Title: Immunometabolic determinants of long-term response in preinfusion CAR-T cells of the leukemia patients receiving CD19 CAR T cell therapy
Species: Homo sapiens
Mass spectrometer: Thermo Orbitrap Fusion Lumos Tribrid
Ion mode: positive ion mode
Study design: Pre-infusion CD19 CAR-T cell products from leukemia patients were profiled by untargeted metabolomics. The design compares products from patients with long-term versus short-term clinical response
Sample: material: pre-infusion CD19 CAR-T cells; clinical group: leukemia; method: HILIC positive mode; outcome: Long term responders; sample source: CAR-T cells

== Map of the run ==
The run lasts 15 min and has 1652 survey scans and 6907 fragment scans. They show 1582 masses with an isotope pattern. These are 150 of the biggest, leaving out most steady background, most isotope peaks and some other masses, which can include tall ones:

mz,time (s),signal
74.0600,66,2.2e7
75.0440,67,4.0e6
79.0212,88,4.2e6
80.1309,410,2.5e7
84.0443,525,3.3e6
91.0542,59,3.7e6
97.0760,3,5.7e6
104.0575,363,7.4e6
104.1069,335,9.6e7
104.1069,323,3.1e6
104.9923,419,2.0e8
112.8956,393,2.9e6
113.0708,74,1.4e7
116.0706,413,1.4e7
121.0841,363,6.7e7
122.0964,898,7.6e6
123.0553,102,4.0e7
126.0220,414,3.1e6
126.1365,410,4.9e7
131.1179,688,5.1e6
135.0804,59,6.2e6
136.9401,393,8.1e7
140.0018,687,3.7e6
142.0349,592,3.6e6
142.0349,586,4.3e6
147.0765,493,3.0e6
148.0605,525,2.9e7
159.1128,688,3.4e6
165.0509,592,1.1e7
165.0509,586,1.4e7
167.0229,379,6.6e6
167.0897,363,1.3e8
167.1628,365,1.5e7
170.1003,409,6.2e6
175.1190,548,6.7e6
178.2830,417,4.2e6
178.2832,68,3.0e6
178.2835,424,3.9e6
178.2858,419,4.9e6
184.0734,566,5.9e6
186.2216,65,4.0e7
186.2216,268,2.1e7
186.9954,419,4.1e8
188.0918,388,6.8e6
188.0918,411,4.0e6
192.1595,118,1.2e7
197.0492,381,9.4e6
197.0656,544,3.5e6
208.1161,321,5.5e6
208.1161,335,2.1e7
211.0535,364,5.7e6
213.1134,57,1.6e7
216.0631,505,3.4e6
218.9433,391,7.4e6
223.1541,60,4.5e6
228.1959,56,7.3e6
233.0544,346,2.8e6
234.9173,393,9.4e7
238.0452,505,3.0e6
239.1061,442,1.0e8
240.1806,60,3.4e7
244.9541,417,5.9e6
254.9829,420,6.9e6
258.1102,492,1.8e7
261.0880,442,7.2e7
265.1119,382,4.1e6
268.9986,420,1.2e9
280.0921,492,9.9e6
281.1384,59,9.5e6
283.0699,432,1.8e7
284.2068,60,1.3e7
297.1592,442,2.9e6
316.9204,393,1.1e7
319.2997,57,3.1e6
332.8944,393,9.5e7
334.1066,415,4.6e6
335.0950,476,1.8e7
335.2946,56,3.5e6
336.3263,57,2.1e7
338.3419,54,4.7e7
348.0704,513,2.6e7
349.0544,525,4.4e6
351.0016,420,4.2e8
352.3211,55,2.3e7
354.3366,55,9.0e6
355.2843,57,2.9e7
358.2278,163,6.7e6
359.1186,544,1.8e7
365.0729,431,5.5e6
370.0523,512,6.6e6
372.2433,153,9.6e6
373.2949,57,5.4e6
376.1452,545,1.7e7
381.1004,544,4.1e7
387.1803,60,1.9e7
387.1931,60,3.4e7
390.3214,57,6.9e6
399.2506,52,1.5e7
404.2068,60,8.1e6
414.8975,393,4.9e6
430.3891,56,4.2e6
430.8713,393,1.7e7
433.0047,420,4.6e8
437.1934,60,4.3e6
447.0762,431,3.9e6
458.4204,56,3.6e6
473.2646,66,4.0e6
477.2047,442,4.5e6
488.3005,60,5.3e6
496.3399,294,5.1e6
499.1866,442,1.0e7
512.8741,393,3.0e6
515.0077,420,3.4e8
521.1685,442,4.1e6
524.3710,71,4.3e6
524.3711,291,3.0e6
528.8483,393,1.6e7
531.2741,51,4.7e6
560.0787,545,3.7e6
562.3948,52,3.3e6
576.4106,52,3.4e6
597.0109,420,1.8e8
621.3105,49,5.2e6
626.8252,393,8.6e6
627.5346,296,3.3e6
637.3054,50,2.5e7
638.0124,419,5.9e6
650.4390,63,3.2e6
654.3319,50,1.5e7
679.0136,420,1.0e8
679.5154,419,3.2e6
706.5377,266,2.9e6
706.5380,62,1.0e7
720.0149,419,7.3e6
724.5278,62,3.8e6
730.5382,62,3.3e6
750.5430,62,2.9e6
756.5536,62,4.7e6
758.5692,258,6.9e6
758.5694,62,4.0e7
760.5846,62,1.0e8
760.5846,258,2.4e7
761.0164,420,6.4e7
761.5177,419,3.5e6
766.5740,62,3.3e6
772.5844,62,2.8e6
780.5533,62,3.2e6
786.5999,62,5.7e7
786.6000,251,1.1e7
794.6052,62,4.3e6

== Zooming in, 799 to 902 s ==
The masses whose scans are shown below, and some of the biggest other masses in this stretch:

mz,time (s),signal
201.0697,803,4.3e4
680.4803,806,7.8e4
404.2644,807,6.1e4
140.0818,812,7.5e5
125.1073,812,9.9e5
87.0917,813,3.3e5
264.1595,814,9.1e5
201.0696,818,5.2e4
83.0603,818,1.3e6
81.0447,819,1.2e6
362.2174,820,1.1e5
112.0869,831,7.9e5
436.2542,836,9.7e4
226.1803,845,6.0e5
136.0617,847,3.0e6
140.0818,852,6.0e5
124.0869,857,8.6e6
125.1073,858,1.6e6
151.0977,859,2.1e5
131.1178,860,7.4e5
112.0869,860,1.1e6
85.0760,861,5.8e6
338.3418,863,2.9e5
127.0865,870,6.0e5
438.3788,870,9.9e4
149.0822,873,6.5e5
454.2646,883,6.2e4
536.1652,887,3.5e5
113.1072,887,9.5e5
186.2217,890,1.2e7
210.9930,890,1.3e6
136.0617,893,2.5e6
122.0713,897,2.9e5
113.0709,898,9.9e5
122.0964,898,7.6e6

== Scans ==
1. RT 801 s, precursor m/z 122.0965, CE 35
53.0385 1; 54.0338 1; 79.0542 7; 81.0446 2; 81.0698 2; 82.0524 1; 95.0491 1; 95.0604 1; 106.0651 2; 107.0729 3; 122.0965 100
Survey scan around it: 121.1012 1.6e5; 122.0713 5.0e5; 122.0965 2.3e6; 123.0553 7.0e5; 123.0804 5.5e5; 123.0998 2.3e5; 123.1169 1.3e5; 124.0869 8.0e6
Composition C8H12N+; not identified further. Estimated probability 1.00.
Peak formulas, by exact mass:
- 122.0965 C8H12N+ (precursor)
- 107.0729 C7H9N+•
- 106.0651 C7H8N+ (CH4 lost)
- 81.0698 C6H9+ (C2H3N lost)
- 79.0542 C6H7+ (C2H5N lost)
- 54.0338 C3H4N+ (C5H8 lost)
- 53.0385 C4H5+ (C4H7N lost)

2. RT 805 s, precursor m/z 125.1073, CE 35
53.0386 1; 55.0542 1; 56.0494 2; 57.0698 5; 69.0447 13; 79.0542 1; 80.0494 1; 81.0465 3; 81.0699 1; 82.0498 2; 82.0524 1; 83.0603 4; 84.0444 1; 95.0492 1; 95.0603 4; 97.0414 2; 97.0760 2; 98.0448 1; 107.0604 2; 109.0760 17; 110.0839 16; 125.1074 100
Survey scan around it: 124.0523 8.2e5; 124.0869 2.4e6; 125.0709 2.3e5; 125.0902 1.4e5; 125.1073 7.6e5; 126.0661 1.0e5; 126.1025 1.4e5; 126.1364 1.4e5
Composition C7H13N2+; not identified further. Estimated probability 1.00.
Peak formulas, by exact mass:
- 125.1074 C7H13N2+ (precursor)
- 109.0760 C6H9N2+ (CH4 lost)
- 97.0760 C5H9N2+ (C2H4 lost)
- 95.0603 C5H7N2+ (C2H6 lost)
- 83.0603 C4H7N2+ (C3H6 lost)
- 81.0699 C6H9+ (CH4N2 lost)
- 80.0494 C5H6N+ (C2H7N lost)
- 79.0542 C6H7+ (CH6N2 lost)
- 69.0447 C3H5N2+ (C4H8 lost)
- 57.0698 C4H9+ (C3H4N2 lost)
- 56.0494 C3H6N+ (C4H7N lost)

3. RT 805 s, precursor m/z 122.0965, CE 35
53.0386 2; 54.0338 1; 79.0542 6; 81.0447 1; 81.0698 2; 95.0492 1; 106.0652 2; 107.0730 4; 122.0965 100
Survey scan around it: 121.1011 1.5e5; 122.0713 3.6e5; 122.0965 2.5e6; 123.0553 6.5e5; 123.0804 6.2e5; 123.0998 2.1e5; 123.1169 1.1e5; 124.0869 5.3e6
Composition C8H12N+; not identified further. Estimated probability 1.00.
Peak formulas, by exact mass:
- 122.0965 C8H12N+ (precursor)
- 107.0730 C7H9N+•
- 106.0652 C7H8N+ (CH4 lost)
- 81.0698 C6H9+ (C2H3N lost)
- 79.0542 C6H7+ (C2H5N lost)
- 54.0338 C3H4N+ (C5H8 lost)
- 53.0386 C4H5+ (C4H7N lost)

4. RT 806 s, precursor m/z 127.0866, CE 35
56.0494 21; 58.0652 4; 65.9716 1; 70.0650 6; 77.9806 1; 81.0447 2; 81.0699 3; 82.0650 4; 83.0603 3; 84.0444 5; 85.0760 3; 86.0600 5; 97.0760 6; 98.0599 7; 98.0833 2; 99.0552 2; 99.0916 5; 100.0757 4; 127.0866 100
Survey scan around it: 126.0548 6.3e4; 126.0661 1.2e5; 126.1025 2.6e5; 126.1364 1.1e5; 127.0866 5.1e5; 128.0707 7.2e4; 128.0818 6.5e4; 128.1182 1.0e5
Composition C6H11N2O+; not identified further. Estimated probability 1.00.
Peak formulas, by exact mass:
- 127.0866 C6H11N2O+ (precursor)
- 100.0757 C5H10NO+ (HCN lost)
- 99.0916 C5H11N2+ (CO lost)
- 99.0552 C4H7N2O+ (C2H4 lost)
- 98.0599 C5H8NO+ (CH3N lost)
- 97.0760 C5H9N2+ (CH2O lost)
- 86.0600 C4H8NO+ (C2H3N lost)
- 85.0760 C4H9N2+ (C2H2O lost)
- 84.0444 C4H6NO+ (C2H5N lost)
- 83.0603 C4H7N2+ (C2H4O lost)
- 82.0650 C5H8N+ (CH3NO lost)
- 81.0447 C4H5N2+ (C2H6O lost)
- 70.0650 C4H8N+ (C2H3NO lost)
- 58.0652 C3H8N+ (C3H3NO lost)
- 56.0494 C3H6N+ (C3H5NO lost)

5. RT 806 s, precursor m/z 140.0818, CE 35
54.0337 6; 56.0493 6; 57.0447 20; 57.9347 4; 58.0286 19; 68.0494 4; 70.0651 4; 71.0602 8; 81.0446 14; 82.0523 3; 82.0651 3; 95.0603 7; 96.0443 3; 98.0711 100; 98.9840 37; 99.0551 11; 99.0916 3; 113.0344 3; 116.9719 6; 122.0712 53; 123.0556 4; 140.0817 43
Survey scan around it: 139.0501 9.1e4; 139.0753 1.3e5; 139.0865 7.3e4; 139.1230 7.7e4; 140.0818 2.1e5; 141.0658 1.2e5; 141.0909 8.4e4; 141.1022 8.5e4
Likely formula C6H9N3O ([M+H]+, ion C6H10N3O+). Estimated probability 0.98.
Peak formulas, by exact mass:
- 140.0817 C6H10N3O+ (precursor)
- 122.0712 C6H8N3+ (H2O lost)
- 99.0551 C4H7N2O+ (C2H3N lost)
- 98.0711 C4H8N3+ (C2H2O lost)
- 95.0603 C5H7N2+ (CH3NO lost)
- 81.0446 C4H5N2+ (C2H5NO lost)
- 71.0602 C3H7N2+ (C3H3NO lost)
- 58.0286 C2H4NO+ (C4H6N2 lost)
- 57.0447 C2H5N2+ (C4H5NO lost)
- 56.0493 C3H6N+ (C3H4N2O lost)
- 54.0337 C3H4N+ (C3H6N2O lost)
Structure candidates, most likely first:
- 5% N-(3-methyl-1H-imidazol-3-ium-5-yl)acetamide, CC(=O)Nc1c[n+](C)c[nH]1 as [M+H]+
- 5% N-(1-methylpyrazol-4-yl)acetamide, CC(=O)Nc1cnn(C)c1 as [M+H]+
- 90% other

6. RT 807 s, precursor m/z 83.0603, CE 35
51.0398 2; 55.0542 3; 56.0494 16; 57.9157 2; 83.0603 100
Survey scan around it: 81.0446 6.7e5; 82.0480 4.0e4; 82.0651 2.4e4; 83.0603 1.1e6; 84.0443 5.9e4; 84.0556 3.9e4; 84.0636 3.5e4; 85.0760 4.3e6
Composition C4H7N2+; not identified further. Possibly formed in the source. Estimated probability 0.95.
Peak formulas, by exact mass:
- 83.0603 C4H7N2+ (precursor)
- 56.0494 C3H6N+ (HCN lost)

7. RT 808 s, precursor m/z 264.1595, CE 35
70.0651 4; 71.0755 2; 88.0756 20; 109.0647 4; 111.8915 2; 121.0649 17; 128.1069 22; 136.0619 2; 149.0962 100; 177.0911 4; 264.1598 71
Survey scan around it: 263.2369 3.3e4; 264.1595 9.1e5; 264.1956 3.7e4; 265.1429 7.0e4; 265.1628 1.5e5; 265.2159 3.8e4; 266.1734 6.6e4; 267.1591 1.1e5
Composition C15H22NO3+; not identified further. Estimated probability 1.00.
Peak formulas, by exact mass:
- 264.1598 C15H22NO3+ (precursor)
- 149.0962 C10H13O+ (C5H9NO2 lost)
- 128.1069 C7H14NO+ (C8H8O2 lost)
- 121.0649 C8H9O+ (C7H13NO2 lost)
- 88.0756 C4H10NO+ (C11H12O2 lost)

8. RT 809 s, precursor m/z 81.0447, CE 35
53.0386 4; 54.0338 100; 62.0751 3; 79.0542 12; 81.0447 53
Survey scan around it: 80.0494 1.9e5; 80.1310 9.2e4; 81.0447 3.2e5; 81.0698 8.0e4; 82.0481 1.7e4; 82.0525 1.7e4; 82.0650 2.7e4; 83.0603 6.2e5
Composition C4H5N2+; not identified further. Estimated probability 1.00.
Peak formulas, by exact mass:
- 81.0447 C4H5N2+ (precursor)
- 54.0338 C3H4N+ (HCN lost)
Structure candidates for C4H4N2 [M+H]+, most likely first:
- 16% Pyrimidine, c1cncnc1
- 12% Pyrazine, c1cnccn1
- 3% Pyridazine, c1ccnnc1
- 69% other

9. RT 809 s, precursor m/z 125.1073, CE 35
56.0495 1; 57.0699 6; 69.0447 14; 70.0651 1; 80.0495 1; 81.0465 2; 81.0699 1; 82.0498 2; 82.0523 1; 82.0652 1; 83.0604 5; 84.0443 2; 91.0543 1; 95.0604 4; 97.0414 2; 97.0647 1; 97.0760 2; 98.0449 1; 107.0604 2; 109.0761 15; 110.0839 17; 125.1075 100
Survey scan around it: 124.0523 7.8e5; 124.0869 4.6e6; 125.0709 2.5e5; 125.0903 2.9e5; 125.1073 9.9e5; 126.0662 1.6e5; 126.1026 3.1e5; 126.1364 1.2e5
Composition C7H13N2+; not identified further. Estimated probability 1.00.
Peak formulas, by exact mass:
- 125.1075 C7H13N2+ (precursor)
- 109.0761 C6H9N2+ (CH4 lost)
- 97.0760 C5H9N2+ (C2H4 lost)
- 95.0604 C5H7N2+ (C2H6 lost)
- 83.0604 C4H7N2+ (C3H6 lost)
- 81.0699 C6H9+ (CH4N2 lost)
- 80.0495 C5H6N+ (C2H7N lost)
- 69.0447 C3H5N2+ (C4H8 lost)
- 57.0699 C4H9+ (C3H4N2 lost)
- 56.0495 C3H6N+ (C4H7N lost)

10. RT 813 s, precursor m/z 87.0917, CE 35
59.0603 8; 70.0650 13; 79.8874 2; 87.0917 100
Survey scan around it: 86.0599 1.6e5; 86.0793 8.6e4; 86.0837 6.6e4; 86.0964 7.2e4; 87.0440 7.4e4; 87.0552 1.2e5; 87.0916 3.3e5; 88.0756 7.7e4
Likely formula C4H10N2 ([M+H]+, ion C4H11N2+). Estimated probability 0.89.
Peak formulas, by exact mass:
- 87.0917 C4H11N2+ (precursor)
- 70.0650 C4H8N+ (NH3 lost)
- 59.0603 C2H7N2+ (C2H4 lost)
Structure candidates, most likely first:
- 14% 2-methylcyclopropane-1,1-diamine, CC1CC1(N)N as [M+H]+
- 6% 2-methylazetidin-2-amine, CC1(N)CCN1 as [M+H]+
- 5% 1,2-dimethylaziridin-1-ium-1-amine, CC1C[N+]1(C)N as [M]+
- 75% other

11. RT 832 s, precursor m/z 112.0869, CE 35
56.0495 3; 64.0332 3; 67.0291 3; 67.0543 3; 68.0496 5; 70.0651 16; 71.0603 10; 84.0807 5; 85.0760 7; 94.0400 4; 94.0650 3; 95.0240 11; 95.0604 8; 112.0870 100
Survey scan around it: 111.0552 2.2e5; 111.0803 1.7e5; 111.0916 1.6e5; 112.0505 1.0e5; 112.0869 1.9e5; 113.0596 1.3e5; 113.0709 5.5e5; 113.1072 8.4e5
Composition C5H10N3+; not identified further. Estimated probability 1.00.
Peak formulas, by exact mass:
- 112.0870 C5H10N3+ (precursor)
- 95.0604 C5H7N2+ (NH3 lost)
- 85.0760 C4H9N2+ (HCN lost)
- 71.0603 C3H7N2+ (C2H3N lost)
- 70.0651 C4H8N+ (CH2N2 lost)
- 68.0496 C4H6N+ (CH4N2 lost)
- 67.0291 C3H3N2+ (C2H7N lost)
- 56.0495 C3H6N+ (C2H4N2 lost)

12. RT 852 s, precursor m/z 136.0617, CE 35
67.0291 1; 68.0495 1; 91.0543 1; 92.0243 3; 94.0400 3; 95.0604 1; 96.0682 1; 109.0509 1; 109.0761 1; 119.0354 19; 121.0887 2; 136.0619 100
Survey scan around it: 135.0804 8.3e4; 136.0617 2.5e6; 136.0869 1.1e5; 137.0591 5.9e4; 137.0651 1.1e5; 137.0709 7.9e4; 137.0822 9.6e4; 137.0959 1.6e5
C5H5N5, seen as [M+H]+. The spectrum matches Adenine, c12nc[nH]c1ncnc2N (MSI level 2).
Peak formulas, by exact mass:
- 136.0619 C5H6N5+ (precursor)
- 119.0354 C5H3N4+ (NH3 lost)
- 109.0509 C4H5N4+ (HCN lost)
- 94.0400 C4H4N3+ (CH2N2 lost)
- 92.0243 C4H2N3+ (CH4N2 lost)
- 67.0291 C3H3N2+ (C2H3N3 lost)

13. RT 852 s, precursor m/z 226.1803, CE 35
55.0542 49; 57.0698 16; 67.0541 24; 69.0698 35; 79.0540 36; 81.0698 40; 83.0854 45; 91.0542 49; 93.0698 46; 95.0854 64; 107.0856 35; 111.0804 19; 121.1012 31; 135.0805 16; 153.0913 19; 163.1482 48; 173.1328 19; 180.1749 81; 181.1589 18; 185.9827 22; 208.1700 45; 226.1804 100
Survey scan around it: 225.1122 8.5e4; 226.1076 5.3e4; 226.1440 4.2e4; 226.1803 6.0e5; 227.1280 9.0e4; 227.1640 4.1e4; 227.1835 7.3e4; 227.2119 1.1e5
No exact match. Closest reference: FA 13:1;O2 ([M+H-H2O]+ 227.1642), shifted by -0.9840 (+HN -O). Ion formula C13H24NO2+. The formula is firmer than the structure.
Peak formulas, by exact mass:
- 226.1804 C13H24NO2+ (precursor)
- 181.1589 C12H21O+ (CH3NO lost)
- 180.1749 C12H22N+ (CH2O2 lost)
- 163.1482 C12H19+ (CH5NO2 lost)
- 121.1012 C9H13+ (C4H11NO2 lost)
- 111.0804 C7H11O+ (C6H13NO lost)
- 107.0856 C8H11+ (C5H13NO2 lost)
- 95.0854 C7H11+ (C6H13NO2 lost)
- 93.0698 C7H9+ (C6H15NO2 lost)
- 83.0854 C6H11+ (C7H13NO2 lost)
- 81.0698 C6H9+ (C7H15NO2 lost)
- 79.0540 C6H7+ (C7H17NO2 lost)
- 69.0698 C5H9+ (C8H15NO2 lost)
- 67.0541 C5H7+ (C8H17NO2 lost)
- 57.0698 C4H9+ (C9H15NO2 lost)
- 55.0542 C4H7+ (C9H17NO2 lost)

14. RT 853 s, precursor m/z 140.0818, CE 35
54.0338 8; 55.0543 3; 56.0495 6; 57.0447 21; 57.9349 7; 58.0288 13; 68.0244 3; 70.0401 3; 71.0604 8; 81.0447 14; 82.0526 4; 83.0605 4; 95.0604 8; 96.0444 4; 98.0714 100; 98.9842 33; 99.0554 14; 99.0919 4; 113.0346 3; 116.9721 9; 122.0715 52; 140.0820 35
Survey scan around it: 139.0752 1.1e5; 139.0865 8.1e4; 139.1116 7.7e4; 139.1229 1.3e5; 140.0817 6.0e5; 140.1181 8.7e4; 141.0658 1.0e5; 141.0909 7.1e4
Likely formula C6H9N3O ([M+H]+, ion C6H10N3O+). Estimated probability 0.98. Class: Organonitrogen compounds.
Peak formulas, by exact mass:
- 140.0820 C6H10N3O+ (precursor)
- 122.0715 C6H8N3+ (H2O lost)
- 99.0554 C4H7N2O+ (C2H3N lost)
- 98.0714 C4H8N3+ (C2H2O lost)
- 95.0604 C5H7N2+ (CH3NO lost)
- 81.0447 C4H5N2+ (C2H5NO lost)
- 71.0604 C3H7N2+ (C3H3NO lost)
- 58.0288 C2H4NO+ (C4H6N2 lost)
- 57.0447 C2H5N2+ (C4H5NO lost)
- 56.0495 C3H6N+ (C3H4N2O lost)
- 54.0338 C3H4N+ (C3H6N2O lost)
Structure candidates, most likely first:
- 5% N-(3-methyl-1H-imidazol-3-ium-5-yl)acetamide, CC(=O)Nc1c[n+](C)c[nH]1 as [M+H]+
- 5% N-(1-methylpyrazol-4-yl)acetamide, CC(=O)Nc1cnn(C)c1 as [M+H]+
- 90% other

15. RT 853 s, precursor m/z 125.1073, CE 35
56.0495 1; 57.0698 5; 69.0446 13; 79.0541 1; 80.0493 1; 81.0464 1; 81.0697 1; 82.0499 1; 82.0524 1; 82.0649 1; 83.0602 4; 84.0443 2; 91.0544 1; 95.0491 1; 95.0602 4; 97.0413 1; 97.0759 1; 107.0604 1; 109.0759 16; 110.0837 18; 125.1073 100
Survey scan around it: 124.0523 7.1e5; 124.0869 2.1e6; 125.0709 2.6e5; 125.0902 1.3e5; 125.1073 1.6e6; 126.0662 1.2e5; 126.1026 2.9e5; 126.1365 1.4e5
Composition C7H13N2+; not identified further. Estimated probability 1.00.
Peak formulas, by exact mass:
- 125.1073 C7H13N2+ (precursor)
- 109.0759 C6H9N2+ (CH4 lost)
- 97.0759 C5H9N2+ (C2H4 lost)
- 95.0602 C5H7N2+ (C2H6 lost)
- 83.0602 C4H7N2+ (C3H6 lost)
- 81.0697 C6H9+ (CH4N2 lost)
- 80.0493 C5H6N+ (C2H7N lost)
- 79.0541 C6H7+ (CH6N2 lost)
- 69.0446 C3H5N2+ (C4H8 lost)
- 57.0698 C4H9+ (C3H4N2 lost)

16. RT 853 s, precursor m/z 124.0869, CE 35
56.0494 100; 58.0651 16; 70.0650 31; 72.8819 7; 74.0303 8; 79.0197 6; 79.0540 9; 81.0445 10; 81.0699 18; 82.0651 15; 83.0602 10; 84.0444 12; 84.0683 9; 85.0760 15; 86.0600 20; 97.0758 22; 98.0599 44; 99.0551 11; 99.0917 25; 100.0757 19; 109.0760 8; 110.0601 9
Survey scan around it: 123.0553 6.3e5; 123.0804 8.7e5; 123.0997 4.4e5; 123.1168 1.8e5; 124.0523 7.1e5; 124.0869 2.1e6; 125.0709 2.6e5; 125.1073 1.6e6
Composition C6H10N3+; not identified further. Estimated probability 0.99.
Peak formulas, by exact mass:
- 97.0758 C5H9N2+ (HCN lost)
- 85.0760 C4H9N2+ (C2HN lost)
- 83.0602 C4H7N2+ (C2H3N lost)
- 82.0651 C5H8N+ (CH2N2 lost)
- 81.0445 C4H5N2+ (C2H5N lost)
- 70.0650 C4H8N+ (C2H2N2 lost)
- 58.0651 C3H8N+ (C3H2N2 lost)
- 56.0494 C3H6N+ (C3H4N2 lost)

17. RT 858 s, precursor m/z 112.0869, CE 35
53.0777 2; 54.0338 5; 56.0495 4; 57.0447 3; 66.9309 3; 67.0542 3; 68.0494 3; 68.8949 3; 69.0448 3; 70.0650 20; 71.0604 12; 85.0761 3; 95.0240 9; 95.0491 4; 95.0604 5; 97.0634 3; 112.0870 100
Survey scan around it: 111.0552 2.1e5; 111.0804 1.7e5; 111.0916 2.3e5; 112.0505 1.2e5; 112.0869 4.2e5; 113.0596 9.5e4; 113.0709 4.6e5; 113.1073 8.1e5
Composition C5H10N3+; not identified further. Estimated probability 1.00.
Peak formulas, by exact mass:
- 112.0870 C5H10N3+ (precursor)
- 95.0604 C5H7N2+ (NH3 lost)
- 85.0761 C4H9N2+ (HCN lost)
- 71.0604 C3H7N2+ (C2H3N lost)
- 70.0650 C4H8N+ (CH2N2 lost)
- 69.0448 C3H5N2+ (C2H5N lost)
- 68.0494 C4H6N+ (CH4N2 lost)
- 57.0447 C2H5N2+ (C3H5N lost)
- 56.0495 C3H6N+ (C2H4N2 lost)
- 54.0338 C3H4N+ (C2H6N2 lost)

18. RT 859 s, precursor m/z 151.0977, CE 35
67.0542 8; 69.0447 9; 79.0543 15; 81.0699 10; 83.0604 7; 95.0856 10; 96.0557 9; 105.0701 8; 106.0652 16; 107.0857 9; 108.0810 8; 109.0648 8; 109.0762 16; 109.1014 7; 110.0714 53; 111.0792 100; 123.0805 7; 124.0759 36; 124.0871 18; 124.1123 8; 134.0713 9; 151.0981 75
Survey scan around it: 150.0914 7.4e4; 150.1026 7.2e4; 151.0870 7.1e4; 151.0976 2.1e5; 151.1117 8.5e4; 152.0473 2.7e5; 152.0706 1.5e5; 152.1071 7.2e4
Composition C7H11N4+; not identified further. Estimated probability 0.98.
Peak formulas, by exact mass:
- 151.0981 C7H11N4+ (precursor)
- 134.0713 C7H8N3+ (NH3 lost)
- 124.0871 C6H10N3+ (HCN lost)
- 110.0714 C5H8N3+ (C2H3N lost)
- 109.0762 C6H9N2+ (CH2N2 lost)
- 96.0557 C4H6N3+ (C3H5N lost)
- 83.0604 C4H7N2+ (C3H4N2 lost)
- 69.0447 C3H5N2+ (C4H6N2 lost)
- 67.0542 C5H7+ (C2H4N4 lost)

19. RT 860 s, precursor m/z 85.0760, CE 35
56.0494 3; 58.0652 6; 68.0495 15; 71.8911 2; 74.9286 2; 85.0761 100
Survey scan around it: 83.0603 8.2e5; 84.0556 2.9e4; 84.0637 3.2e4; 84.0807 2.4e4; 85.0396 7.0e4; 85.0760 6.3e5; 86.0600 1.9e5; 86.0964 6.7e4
Composition C4H9N2+; not identified further. Estimated probability 1.00.
Peak formulas, by exact mass:
- 85.0761 C4H9N2+ (precursor)
- 68.0495 C4H6N+ (NH3 lost)
- 58.0652 C3H8N+ (HCN lost)
- 56.0494 C3H6N+ (CH3N lost)

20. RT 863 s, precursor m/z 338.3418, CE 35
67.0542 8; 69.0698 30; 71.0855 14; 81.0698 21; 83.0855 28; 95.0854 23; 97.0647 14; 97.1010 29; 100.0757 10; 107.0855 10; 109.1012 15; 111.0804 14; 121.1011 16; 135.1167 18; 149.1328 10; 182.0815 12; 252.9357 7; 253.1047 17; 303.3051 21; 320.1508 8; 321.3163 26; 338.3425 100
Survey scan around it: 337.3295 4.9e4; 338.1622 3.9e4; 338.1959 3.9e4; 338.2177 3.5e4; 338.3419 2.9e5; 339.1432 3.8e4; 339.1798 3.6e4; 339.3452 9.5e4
Level 3: C22H43NO | [M+H]+ | FA 22:1 amide or isomer.
Peak formulas, by exact mass:
- 338.3425 C22H44NO+ (precursor)
- 321.3163 C22H41O+ (NH3 lost)
- 303.3051 C22H39+ (H2O + NH3 lost)
- 149.1328 C11H17+
- 135.1167 C10H15+
- 121.1011 C9H13+
- 111.0804 C7H11O+
- 109.1012 C8H13+
- 107.0855 C8H11+
- 100.0757 C5H10NO+
- 97.1010 C7H13+
- 95.0854 C7H11+
- 83.0855 C6H11+
- 81.0698 C6H9+
- 71.0855 C5H11+
- 69.0698 C5H9+
- 67.0542 C5H7+

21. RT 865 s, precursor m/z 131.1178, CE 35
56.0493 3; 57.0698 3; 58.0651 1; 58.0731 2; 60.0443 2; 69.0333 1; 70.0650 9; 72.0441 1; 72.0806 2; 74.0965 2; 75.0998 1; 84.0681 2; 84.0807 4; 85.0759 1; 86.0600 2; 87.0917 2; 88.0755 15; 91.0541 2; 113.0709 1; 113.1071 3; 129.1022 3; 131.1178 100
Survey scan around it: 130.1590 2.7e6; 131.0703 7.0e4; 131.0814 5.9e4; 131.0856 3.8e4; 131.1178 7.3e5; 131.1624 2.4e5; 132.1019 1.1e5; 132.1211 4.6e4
Composition C6H15N2O+; not identified further. Estimated probability 1.00. Class: Diazinanes. Possibly formed in the source.
Peak formulas, by exact mass:
- 131.1178 C6H15N2O+ (precursor)
- 113.1071 C6H13N2+ (H2O lost)
- 88.0755 C4H10NO+ (C2H5N lost)
- 87.0917 C4H11N2+ (C2H4O lost)
- 86.0600 C4H8NO+ (C2H7N lost)
- 85.0759 C4H9N2+ (C2H6O lost)
- 84.0807 C5H10N+ (CH5NO lost)
- 74.0965 C4H12N+ (C2H3NO lost)
- 72.0806 C4H10N+ (C2H5NO lost)
- 72.0441 C3H6NO+ (C3H9N lost)
- 70.0650 C4H8N+ (C2H7NO lost)
- 69.0333 C4H5O+
- 60.0443 C2H6NO+ (C4H9N lost)
- 58.0651 C3H8N+ (C3H7NO lost)
- 57.0698 C4H9+ (C2H6N2O lost)
- 56.0493 C3H6N+ (C3H9NO lost)

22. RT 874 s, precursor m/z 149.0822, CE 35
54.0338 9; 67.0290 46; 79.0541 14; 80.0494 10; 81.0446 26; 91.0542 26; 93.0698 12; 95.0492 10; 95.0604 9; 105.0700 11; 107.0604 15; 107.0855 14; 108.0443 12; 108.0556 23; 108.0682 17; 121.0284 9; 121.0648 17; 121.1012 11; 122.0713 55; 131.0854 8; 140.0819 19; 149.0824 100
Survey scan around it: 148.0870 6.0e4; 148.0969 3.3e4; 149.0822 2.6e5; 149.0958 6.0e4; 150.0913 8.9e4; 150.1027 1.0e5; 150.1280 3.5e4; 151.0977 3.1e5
Composition C7H9N4+; not identified further. Estimated probability 1.00.
Peak formulas, by exact mass:
- 149.0824 C7H9N4+ (precursor)
- 122.0713 C6H8N3+ (HCN lost)
- 108.0682 C6H8N2+•
- 108.0556 C5H6N3+ (C2H3N lost)
- 107.0604 C6H7N2+ (CH2N2 lost)
- 95.0604 C5H7N2+ (C2H2N2 lost)
- 81.0446 C4H5N2+ (C3H4N2 lost)
- 80.0494 C5H6N+ (C2H3N3 lost)
- 67.0290 C3H3N2+ (C4H6N2 lost)
- 54.0338 C3H4N+ (C4H5N3 lost)

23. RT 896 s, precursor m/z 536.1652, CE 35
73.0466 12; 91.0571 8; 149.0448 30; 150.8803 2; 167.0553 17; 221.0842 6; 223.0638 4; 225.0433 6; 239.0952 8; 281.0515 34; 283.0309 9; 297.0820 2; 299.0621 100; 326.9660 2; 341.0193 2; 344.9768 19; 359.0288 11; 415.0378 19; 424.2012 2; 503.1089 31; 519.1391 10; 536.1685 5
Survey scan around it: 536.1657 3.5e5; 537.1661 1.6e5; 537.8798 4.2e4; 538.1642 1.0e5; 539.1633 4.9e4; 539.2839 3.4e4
Neutral losses: NH3 to 519.1391. By mass alone: 149.0448 C5H9O5+. No confident formula. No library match.

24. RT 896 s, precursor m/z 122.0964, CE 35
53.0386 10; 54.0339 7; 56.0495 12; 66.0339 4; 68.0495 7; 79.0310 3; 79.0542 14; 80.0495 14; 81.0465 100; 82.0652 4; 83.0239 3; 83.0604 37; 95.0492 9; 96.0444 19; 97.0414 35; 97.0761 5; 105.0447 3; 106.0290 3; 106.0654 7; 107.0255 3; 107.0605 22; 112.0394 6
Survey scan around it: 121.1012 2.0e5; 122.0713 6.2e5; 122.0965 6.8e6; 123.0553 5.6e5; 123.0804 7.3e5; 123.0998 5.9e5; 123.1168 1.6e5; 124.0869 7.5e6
Composition C8H12N+; not identified further. This scan alone may not settle the call. Much of the strong signal is not assigned to this ion.

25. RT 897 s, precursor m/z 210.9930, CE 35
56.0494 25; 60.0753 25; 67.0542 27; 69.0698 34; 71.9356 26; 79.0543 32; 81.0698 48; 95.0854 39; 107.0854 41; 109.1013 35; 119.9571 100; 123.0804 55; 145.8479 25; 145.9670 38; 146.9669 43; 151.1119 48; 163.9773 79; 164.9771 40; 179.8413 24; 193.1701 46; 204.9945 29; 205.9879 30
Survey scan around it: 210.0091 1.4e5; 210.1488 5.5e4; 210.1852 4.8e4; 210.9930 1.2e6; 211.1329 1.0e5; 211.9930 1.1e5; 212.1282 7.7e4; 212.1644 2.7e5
Reads as inorganic or metal-containing ion. This scan alone may not settle the call. Estimated probability 0.78.

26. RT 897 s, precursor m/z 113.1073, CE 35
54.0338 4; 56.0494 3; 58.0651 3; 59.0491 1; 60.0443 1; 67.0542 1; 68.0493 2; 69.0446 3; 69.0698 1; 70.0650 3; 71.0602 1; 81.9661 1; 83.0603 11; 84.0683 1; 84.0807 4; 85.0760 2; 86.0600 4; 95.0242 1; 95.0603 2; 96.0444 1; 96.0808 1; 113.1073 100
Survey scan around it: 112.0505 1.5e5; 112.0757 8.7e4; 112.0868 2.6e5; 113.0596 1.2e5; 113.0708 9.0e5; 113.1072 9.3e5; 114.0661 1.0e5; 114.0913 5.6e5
[M+H]+ of C6H12N2; a weak lead is 1,4-Diazabicyclo[2.2.2]octane, C1CN2CCN1CC2 or something close to it. Estimated probability 0.55. The spectrum may be mixed.
Peak formulas, by exact mass:
- 113.1073 C6H13N2+ (precursor)
- 96.0808 C6H10N+ (NH3 lost)
- 85.0760 C4H9N2+ (C2H4 lost)
- 84.0807 C5H10N+ (CH3N lost)
- 83.0603 C4H7N2+ (C2H6 lost)
- 71.0602 C3H7N2+ (C3H6 lost)
- 70.0650 C4H8N+ (C2H5N lost)
- 69.0698 C5H9+ (CH4N2 lost)
- 69.0446 C3H5N2+ (C3H8 lost)
- 68.0493 C4H6N+ (C2H7N lost)
- 67.0542 C5H7+ (CH6N2 lost)
- 58.0651 C3H8N+ (C3H5N lost)
- 56.0494 C3H6N+ (C3H7N lost)
- 54.0338 C3H4N+ (C3H9N lost)
Structure candidates for C6H12N2 [M+H]+, most likely first:
- 40% 1,4-Diazabicyclo[2.2.2]octane, C1CN2CCN1CC2
- 60% other

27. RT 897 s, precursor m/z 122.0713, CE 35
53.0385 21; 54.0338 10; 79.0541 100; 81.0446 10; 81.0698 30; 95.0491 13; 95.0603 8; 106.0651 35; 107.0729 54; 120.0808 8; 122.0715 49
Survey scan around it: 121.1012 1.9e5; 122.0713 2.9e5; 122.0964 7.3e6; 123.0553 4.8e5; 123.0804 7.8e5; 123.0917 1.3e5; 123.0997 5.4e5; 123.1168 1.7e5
Likely formula C6H7N3 ([M+H]+, ion C6H8N3+). The spectrum may be mixed.

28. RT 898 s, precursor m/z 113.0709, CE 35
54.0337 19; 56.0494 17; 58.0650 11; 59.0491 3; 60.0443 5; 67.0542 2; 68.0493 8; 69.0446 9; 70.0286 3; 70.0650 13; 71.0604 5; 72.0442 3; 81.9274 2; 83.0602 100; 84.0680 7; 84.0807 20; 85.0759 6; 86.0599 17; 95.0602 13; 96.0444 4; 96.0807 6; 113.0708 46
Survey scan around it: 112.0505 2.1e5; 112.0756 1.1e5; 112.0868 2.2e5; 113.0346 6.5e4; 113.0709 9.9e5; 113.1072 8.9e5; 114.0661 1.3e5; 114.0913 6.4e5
Likely formula C5H8N2O ([M+H]+, ion C5H9N2O+). Estimated probability 0.85. The spectrum may be mixed.
Peak formulas, by exact mass:
- 113.0708 C5H9N2O+ (precursor)
- 95.0602 C5H7N2+ (H2O lost)
- 86.0599 C4H8NO+ (HCN lost)
- 85.0759 C4H9N2+ (CO lost)
- 83.0602 C4H7N2+ (CH2O lost)
- 71.0604 C3H7N2+ (C2H2O lost)
- 70.0650 C4H8N+ (HNCO lost)
- 69.0446 C3H5N2+ (C2H4O lost)
- 68.0493 C4H6N+ (CH3NO lost)
- 60.0443 C2H6NO+ (C3H3N lost)
- 58.0650 C3H8N+ (C2HNO lost)
- 56.0494 C3H6N+ (C2H3NO lost)
- 54.0337 C3H4N+ (C2H5NO lost)

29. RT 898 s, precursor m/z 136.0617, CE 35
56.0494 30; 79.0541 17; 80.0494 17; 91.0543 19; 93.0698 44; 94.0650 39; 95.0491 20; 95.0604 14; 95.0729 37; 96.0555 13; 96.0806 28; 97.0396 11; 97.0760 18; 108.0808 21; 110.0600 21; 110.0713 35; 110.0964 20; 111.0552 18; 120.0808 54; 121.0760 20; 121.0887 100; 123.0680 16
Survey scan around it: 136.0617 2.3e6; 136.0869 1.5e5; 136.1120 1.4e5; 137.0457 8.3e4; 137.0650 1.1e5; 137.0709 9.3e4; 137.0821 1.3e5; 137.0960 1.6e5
Composition C5H6N5+; not identified further. This scan alone may not settle the call. Much of the strong signal is not assigned to this ion.

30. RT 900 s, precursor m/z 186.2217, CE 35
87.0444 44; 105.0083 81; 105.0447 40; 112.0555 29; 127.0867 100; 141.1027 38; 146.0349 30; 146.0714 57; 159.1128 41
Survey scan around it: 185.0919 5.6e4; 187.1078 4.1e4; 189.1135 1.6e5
Ion formula probably C12H28N+. Much of the strong signal is not assigned to this ion.

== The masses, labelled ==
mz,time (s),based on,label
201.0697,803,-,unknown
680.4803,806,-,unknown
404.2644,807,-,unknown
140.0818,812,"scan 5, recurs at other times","probably C6H9N3O [M+H]+ (perhaps background, or a peak's tail)"
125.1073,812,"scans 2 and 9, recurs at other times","C7H13N2+ (perhaps background, or a peak's tail)"
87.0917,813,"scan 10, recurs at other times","probably C4H10N2 [M+H]+ (perhaps background, or a peak's tail)"
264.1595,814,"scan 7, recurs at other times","C15H22NO3+ (perhaps background, or a peak's tail)"
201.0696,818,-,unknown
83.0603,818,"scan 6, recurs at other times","C4H7N2+ (perhaps background, or a peak's tail)"
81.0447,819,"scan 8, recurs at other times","C4H5N2+ (perhaps background, or a peak's tail)"
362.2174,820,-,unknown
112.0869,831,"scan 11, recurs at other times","C5H10N3+ (perhaps background, or a peak's tail)"
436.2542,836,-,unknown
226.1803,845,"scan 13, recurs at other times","C13H24NO2+ (perhaps background, or a peak's tail)"
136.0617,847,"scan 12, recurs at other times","putatively Adenine, C5H5N5 [M+H]+ (perhaps background, or a peak's tail)"
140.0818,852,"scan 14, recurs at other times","probably C6H9N3O [M+H]+ (perhaps background, or a peak's tail)"
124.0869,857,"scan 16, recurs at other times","C6H10N3+ (perhaps background, or a peak's tail)"
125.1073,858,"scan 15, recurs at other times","C7H13N2+ (perhaps background, or a peak's tail)"
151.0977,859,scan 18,C7H11N4+
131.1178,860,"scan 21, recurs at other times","C6H15N2O+ (perhaps background, or a peak's tail)"
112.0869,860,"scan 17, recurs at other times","C5H10N3+ (perhaps background, or a peak's tail)"
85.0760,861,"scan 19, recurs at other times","C4H9N2+ (perhaps background, or a peak's tail)"
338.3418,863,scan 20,"tentatively FA 22:1 amide or an isomer, C22H43NO [M+H]+, usually a lab contaminant"
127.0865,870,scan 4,C6H11N2O+
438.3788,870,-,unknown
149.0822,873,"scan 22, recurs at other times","C7H9N4+ (perhaps background, or a peak's tail)"
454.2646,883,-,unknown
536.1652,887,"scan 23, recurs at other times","unknown (perhaps background, or a peak's tail)"
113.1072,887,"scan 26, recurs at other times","tentatively 1,4-Diazabicyclo[2.2.2]octane or an isomer, C6H12N2 [M+H]+ (the spectrum may be mixed), usually a lab contaminant (perhaps background, or a peak's tail)"
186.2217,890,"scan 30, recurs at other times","tentatively C12H28N+ (the spectrum may be mixed) (perhaps background, or a peak's tail)"
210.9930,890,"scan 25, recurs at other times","probably an inorganic or metal-containing ion (perhaps background, or a peak's tail)"
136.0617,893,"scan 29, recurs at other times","probably C5H6N5+ (the spectrum may be mixed) (perhaps background, or a peak's tail)"
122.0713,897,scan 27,probably C6H7N3 [M+H]+ (the spectrum may be mixed)
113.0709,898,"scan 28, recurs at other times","probably C5H8N2O [M+H]+ (the spectrum may be mixed) (perhaps background, or a peak's tail)"
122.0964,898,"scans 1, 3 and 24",C8H12N+